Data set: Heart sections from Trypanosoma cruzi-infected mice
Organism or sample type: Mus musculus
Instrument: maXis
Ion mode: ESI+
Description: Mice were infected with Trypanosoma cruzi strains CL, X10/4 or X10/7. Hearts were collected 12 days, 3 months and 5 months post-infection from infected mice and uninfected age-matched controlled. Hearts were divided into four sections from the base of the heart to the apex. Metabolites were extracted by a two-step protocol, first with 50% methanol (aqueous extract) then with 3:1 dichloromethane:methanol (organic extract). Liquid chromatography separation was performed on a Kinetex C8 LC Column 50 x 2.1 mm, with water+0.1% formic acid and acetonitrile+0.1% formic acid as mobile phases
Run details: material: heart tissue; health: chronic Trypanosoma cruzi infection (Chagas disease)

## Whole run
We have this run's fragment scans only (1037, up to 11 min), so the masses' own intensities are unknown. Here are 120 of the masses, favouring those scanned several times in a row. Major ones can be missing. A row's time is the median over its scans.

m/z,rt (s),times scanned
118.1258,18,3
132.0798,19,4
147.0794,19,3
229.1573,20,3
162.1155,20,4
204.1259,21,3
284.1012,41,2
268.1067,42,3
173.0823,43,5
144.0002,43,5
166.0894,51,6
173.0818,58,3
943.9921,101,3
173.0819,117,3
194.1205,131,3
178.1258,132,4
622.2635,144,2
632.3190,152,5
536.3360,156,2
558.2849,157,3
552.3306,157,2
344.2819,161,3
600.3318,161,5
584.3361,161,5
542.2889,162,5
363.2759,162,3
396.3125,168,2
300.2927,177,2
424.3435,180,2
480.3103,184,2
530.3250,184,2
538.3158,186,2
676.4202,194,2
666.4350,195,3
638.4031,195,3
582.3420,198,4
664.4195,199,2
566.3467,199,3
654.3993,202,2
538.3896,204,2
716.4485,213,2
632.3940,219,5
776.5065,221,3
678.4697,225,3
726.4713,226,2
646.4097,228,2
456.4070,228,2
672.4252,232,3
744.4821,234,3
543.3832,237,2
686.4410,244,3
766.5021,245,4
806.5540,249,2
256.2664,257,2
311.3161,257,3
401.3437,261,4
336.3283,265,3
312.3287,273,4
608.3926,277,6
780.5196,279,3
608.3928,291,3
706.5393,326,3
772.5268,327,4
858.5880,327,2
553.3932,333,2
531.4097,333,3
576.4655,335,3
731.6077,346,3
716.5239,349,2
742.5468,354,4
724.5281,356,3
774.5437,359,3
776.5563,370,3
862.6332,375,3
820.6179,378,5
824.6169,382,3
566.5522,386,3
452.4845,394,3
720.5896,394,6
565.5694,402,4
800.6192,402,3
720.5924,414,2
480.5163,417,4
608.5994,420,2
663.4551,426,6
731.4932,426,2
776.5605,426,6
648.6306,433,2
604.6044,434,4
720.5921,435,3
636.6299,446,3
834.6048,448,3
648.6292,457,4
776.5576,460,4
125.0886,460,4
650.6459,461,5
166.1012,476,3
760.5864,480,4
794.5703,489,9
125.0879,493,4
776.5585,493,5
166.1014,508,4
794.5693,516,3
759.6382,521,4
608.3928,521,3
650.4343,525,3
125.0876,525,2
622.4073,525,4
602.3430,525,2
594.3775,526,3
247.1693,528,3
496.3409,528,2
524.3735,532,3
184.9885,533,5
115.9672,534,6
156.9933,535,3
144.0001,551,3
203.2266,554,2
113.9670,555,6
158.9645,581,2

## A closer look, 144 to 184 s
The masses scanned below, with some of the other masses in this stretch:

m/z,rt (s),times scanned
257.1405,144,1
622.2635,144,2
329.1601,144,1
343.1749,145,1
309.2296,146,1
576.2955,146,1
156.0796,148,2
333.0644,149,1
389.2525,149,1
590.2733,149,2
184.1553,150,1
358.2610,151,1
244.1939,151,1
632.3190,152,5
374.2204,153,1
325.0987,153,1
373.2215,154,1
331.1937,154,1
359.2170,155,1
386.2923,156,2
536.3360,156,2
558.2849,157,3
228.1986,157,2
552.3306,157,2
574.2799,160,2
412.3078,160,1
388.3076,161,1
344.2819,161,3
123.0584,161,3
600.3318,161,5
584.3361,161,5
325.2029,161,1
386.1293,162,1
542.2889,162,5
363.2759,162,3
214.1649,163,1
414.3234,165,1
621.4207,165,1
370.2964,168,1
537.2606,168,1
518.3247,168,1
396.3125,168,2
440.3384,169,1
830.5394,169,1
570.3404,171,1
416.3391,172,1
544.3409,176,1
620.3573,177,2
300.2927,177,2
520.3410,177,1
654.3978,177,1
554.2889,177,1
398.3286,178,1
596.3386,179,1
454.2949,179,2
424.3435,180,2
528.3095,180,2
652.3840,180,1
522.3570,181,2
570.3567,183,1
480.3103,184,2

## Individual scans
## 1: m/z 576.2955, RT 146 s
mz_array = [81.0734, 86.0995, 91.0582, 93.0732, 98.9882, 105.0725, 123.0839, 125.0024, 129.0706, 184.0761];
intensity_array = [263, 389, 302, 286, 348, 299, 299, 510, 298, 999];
Formula: undetermined. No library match.

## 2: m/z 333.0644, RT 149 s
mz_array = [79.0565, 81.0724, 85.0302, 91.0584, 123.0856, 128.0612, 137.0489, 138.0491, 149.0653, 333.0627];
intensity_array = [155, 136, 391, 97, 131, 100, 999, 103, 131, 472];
Tentatively Sulfadimethoxine, COc1cc(NS(=O)(=O)c2ccc(N)cc2)nc(OC)n1 (C12H14N4O4S, [M+Na]+). (p = 0.69). Likely class: Benzene and substituted derivatives. Another ion of the same compound would help confirm this.
Assigned peaks: 91.0584 C4H11S+ | 128.0612 C10H8+• | 138.0491 C8H10S+• | 333.0627 C12H14N4NaO4S+ (precursor)

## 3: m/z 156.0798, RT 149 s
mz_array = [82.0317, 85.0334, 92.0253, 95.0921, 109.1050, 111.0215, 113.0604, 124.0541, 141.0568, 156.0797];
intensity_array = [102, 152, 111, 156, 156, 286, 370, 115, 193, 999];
Losses from the precursor: CH4O to 124.0541, C2H7N to 111.0215. Formula: undetermined. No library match.

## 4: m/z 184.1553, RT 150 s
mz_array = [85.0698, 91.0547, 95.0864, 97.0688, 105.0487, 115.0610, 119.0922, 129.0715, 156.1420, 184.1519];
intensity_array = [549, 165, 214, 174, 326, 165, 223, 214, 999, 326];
Formula: undetermined. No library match.

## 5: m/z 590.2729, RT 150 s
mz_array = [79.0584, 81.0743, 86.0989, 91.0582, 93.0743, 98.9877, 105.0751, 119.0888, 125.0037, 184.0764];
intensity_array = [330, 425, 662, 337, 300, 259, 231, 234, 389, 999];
Formula: undetermined. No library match.

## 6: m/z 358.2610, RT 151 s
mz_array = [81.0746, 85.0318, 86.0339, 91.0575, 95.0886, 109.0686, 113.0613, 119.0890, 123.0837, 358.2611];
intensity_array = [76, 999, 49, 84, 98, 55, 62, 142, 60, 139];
The ion is C19H36NO5+. A better scan would help confirm this. Some main peaks are unassigned, so the spectrum may be mixed.

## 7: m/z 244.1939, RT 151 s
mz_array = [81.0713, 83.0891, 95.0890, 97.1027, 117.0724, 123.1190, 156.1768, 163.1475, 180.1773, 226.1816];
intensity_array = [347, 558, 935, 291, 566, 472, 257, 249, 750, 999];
Losses from the precursor: H2O to 226.1816, CH2O2 + H2O to 180.1773. Formula: undetermined. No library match.

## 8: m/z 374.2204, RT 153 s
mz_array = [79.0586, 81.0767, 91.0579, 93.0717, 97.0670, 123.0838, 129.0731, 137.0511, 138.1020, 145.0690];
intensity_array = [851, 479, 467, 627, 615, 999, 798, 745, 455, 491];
Formula: undetermined. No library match.

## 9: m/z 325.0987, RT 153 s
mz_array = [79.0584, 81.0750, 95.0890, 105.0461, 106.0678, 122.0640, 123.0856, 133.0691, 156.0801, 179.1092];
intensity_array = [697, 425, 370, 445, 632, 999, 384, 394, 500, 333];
Tentative composition C13H17N4O4S+. A better scan would help confirm this.

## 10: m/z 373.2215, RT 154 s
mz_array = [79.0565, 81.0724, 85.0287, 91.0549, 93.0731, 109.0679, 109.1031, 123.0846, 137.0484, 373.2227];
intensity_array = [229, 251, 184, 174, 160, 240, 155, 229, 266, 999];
Tentative composition C19H33O7+. A better scan would help confirm this. Some main peaks are unassigned, so the spectrum may be mixed.

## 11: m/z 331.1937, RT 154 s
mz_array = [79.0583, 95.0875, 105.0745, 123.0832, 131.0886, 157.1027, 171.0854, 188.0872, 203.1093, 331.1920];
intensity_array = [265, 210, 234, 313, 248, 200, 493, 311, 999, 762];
The ion is C20H27O4+. A better scan would help confirm this. Some main peaks are unassigned, so the spectrum may be mixed.

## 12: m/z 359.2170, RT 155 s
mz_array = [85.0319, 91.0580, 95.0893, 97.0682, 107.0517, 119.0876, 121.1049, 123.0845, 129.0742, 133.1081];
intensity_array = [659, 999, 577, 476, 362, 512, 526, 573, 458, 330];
Tentative composition C20H32NaO4+. Another ion of the same compound would help confirm this. Some main peaks are unassigned, so the spectrum may be mixed.

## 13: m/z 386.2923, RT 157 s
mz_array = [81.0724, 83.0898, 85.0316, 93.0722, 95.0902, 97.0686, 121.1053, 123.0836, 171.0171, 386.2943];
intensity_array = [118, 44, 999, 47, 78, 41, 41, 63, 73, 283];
Tentative composition C21H40NO5+. A better scan would help confirm this. Some main peaks are unassigned, so the spectrum may be mixed.

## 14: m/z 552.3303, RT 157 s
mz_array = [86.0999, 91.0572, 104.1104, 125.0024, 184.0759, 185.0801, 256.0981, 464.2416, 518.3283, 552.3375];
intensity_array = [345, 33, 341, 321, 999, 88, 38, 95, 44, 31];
Tentatively the lipid LPC 18:2;O2 (C26H50NO9P, [M+H]+). (p = 0.87).
Assigned peaks: 464.2416 C21H39NO8P+ loss of C5H12O

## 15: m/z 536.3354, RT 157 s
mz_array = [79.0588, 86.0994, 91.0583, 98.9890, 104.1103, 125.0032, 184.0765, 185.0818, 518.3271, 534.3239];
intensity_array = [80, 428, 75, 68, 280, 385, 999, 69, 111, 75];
Tentative composition C26H51NO8P+. Another ion of the same compound would help confirm this. (p = 0.90).
Assigned peaks: 518.3271 C26H49NO7P+ loss of H2O

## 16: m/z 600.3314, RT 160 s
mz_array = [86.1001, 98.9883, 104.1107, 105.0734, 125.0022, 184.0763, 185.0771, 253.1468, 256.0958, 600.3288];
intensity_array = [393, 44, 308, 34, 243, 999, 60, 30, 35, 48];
Tentative composition C30H51NO9P+. A better scan would help confirm this. (p = 0.78)

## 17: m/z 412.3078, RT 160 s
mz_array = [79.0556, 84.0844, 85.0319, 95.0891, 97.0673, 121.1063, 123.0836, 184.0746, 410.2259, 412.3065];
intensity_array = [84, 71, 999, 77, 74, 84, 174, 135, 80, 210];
Tentative composition C23H42NO5+. Some main peaks are unassigned, so the spectrum may be mixed.

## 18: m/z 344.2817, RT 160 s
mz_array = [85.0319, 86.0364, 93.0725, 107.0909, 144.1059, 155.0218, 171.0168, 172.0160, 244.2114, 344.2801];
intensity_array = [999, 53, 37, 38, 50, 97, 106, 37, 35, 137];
Tentative composition C19H38NO4+. Some main peaks are unassigned, so the spectrum may be mixed.

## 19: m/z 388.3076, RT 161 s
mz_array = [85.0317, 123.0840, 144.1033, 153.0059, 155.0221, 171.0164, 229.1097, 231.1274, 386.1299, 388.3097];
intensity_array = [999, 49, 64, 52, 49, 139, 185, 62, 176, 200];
Tentative composition C21H42NO5+. A better scan would help confirm this. Some main peaks are unassigned, so the spectrum may be mixed.

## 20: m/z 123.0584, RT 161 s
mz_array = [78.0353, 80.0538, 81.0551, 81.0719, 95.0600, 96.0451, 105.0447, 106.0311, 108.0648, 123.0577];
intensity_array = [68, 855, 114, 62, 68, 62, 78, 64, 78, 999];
Formula: undetermined. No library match.

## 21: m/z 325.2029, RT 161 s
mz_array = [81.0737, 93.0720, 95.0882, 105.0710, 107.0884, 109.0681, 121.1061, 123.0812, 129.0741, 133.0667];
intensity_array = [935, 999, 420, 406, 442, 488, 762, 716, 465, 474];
Tentative composition C18H29O5+. A better scan would help confirm this. Some main peaks are unassigned, so the spectrum may be mixed.

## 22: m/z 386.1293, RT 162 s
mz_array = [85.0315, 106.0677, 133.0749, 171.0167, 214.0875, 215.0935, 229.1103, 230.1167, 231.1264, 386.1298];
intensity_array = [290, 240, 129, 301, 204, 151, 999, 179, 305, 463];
Ion C18H20N5O3S+, likely [M+H]+ of C18H19N5O3S; structure open.

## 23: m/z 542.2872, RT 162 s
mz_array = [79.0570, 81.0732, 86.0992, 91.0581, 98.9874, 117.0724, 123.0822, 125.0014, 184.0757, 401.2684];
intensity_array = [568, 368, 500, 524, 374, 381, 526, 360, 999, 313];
Losses from the precursor: C2H8NO4P to 401.2684. Formula: undetermined. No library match.

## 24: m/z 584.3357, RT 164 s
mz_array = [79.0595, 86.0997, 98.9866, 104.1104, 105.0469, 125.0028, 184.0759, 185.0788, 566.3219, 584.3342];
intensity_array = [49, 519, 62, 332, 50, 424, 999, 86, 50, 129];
Likely the lipid PC 22:5 (C30H50NO8P, [M+H]+). A better scan would help confirm this. (p = 0.78).
Assigned peaks: 566.3219 C30H49NO7P+ loss of H2O | 584.3342 C30H51NO8P+ (precursor)

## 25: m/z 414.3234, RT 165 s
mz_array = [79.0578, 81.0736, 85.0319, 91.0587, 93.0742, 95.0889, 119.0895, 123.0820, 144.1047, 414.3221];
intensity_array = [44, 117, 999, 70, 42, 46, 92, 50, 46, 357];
The ion is C23H44NO5+. A better scan would help confirm this. Some main peaks are unassigned, so the spectrum may be mixed.

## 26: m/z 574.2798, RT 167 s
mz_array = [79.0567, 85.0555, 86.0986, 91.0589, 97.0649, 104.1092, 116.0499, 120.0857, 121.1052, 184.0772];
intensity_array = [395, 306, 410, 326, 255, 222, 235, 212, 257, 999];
Formula: undetermined. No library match.

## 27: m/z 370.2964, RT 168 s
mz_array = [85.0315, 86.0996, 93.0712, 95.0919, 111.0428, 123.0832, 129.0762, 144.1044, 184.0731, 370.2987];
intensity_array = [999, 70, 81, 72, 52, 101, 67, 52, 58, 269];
The ion is C21H40NO4+. Some main peaks are unassigned, so the spectrum may be mixed.

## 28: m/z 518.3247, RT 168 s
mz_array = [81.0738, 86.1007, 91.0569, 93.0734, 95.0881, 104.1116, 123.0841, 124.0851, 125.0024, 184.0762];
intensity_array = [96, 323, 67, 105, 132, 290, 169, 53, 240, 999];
Ion C26H49NO7P+, likely [M+H]+ of C26H48NO7P; structure open. (p = 0.80)

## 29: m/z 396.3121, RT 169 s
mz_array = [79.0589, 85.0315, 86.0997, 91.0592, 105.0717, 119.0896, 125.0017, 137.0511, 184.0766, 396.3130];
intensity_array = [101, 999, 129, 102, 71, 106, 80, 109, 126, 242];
Tentative composition C23H42NO4+. Some main peaks are unassigned, so the spectrum may be mixed.

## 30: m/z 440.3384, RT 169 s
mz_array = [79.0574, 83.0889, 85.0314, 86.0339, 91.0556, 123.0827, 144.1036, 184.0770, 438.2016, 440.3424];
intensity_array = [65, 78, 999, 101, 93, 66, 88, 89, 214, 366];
Tentative composition C25H46NO5+. A better scan would help confirm this. Some main peaks are unassigned, so the spectrum may be mixed.

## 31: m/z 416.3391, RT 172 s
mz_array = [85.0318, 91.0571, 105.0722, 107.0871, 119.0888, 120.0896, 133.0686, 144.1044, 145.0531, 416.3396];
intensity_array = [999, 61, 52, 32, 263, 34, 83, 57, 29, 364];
Tentative composition C23H46NO5+. Another ion of the same compound would help confirm this. Some main peaks are unassigned, so the spectrum may be mixed.

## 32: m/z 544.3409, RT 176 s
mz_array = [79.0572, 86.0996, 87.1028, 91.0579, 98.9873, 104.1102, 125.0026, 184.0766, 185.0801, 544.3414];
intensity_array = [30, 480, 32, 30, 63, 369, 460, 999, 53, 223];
Tentatively the lipid LPC 20:4 (C28H50NO7P, [M+H]+). (p = 0.61)

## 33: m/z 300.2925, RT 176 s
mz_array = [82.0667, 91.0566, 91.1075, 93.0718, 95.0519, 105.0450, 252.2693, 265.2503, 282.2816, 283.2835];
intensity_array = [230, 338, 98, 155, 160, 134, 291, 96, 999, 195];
The ion is C18H38NO2+. A better scan would help confirm this.

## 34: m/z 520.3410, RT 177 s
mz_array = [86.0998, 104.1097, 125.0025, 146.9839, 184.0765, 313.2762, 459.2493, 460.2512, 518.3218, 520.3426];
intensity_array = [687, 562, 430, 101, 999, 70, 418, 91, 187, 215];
The ion is C26H51NO7P+. A better scan would help confirm this.

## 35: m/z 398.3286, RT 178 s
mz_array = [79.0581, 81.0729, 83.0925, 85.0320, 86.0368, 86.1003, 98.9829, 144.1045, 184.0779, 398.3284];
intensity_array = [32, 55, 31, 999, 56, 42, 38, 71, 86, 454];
The ion is C23H44NO4+. A better scan would help confirm this. Some main peaks are unassigned, so the spectrum may be mixed.

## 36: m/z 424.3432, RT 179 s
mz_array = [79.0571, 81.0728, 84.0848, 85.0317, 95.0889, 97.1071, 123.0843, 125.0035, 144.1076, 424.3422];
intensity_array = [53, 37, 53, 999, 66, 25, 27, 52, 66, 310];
The ion is C25H46NO4+. A better scan would help confirm this. Some main peaks are unassigned, so the spectrum may be mixed.

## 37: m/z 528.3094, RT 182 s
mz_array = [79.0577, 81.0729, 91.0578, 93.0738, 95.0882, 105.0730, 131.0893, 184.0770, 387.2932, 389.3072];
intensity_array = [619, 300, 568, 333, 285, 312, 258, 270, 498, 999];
Tentative composition C27H47NO7P+. Some main peaks are unassigned, so the spectrum may be mixed.

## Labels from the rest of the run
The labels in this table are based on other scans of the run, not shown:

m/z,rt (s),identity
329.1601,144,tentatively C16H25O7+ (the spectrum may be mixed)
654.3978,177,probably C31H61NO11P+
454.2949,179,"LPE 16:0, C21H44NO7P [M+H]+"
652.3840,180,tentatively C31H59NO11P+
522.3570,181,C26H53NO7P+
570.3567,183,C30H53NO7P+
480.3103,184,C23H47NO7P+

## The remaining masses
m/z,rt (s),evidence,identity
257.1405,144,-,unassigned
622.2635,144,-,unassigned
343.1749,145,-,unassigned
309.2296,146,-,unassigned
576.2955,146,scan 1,unassigned
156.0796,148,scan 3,unassigned
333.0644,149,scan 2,"tentatively Sulfadimethoxine, C12H14N4O4S [M+Na]+, often an added standard"
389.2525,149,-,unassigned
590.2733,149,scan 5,unassigned
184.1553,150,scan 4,unassigned
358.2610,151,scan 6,probably C19H36NO5+ (the spectrum may be mixed)
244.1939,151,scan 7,unassigned
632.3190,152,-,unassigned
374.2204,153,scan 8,unassigned
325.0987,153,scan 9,tentatively C13H17N4O4S+
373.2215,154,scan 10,tentatively C19H33O7+ (the spectrum may be mixed)
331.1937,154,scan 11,probably C20H27O4+ (the spectrum may be mixed)
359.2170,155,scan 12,tentatively C20H32NaO4+ (the spectrum may be mixed)
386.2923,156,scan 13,tentatively C21H40NO5+ (the spectrum may be mixed)
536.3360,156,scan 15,tentatively C26H51NO8P+
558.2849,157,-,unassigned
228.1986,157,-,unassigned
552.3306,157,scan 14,"tentatively LPC 18:2;O2, C26H50NO9P [M+H]+"
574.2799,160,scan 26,unassigned
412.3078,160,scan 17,tentatively C23H42NO5+ (the spectrum may be mixed)
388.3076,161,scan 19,tentatively C21H42NO5+ (the spectrum may be mixed)
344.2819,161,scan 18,tentatively C19H38NO4+ (the spectrum may be mixed)
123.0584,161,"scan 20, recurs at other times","unassigned (perhaps background, or a peak's tail)"
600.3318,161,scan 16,tentatively C30H51NO9P+
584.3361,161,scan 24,"likely PC 22:5, C30H50NO8P [M+H]+"
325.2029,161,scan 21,tentatively C18H29O5+ (the spectrum may be mixed)
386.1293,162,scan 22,probably C18H19N5O3S [M+H]+
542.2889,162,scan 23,unassigned
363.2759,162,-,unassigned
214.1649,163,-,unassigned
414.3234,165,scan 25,probably C23H44NO5+ (the spectrum may be mixed)
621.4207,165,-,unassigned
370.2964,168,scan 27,probably C21H40NO4+ (the spectrum may be mixed)
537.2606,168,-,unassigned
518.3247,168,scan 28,probably C26H48NO7P [M+H]+
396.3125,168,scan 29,tentatively C23H42NO4+ (the spectrum may be mixed)
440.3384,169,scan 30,tentatively C25H46NO5+ (the spectrum may be mixed)
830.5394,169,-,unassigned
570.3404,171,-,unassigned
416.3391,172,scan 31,tentatively C23H46NO5+ (the spectrum may be mixed)
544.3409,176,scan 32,"tentatively LPC 20:4, C28H50NO7P [M+H]+"
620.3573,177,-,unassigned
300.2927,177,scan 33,probably C18H38NO2+
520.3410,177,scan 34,probably C26H51NO7P+
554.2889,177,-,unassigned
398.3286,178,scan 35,probably C23H44NO4+ (the spectrum may be mixed)
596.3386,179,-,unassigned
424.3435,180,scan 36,probably C25H46NO4+ (the spectrum may be mixed)
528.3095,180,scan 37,tentatively C27H47NO7P+ (the spectrum may be mixed)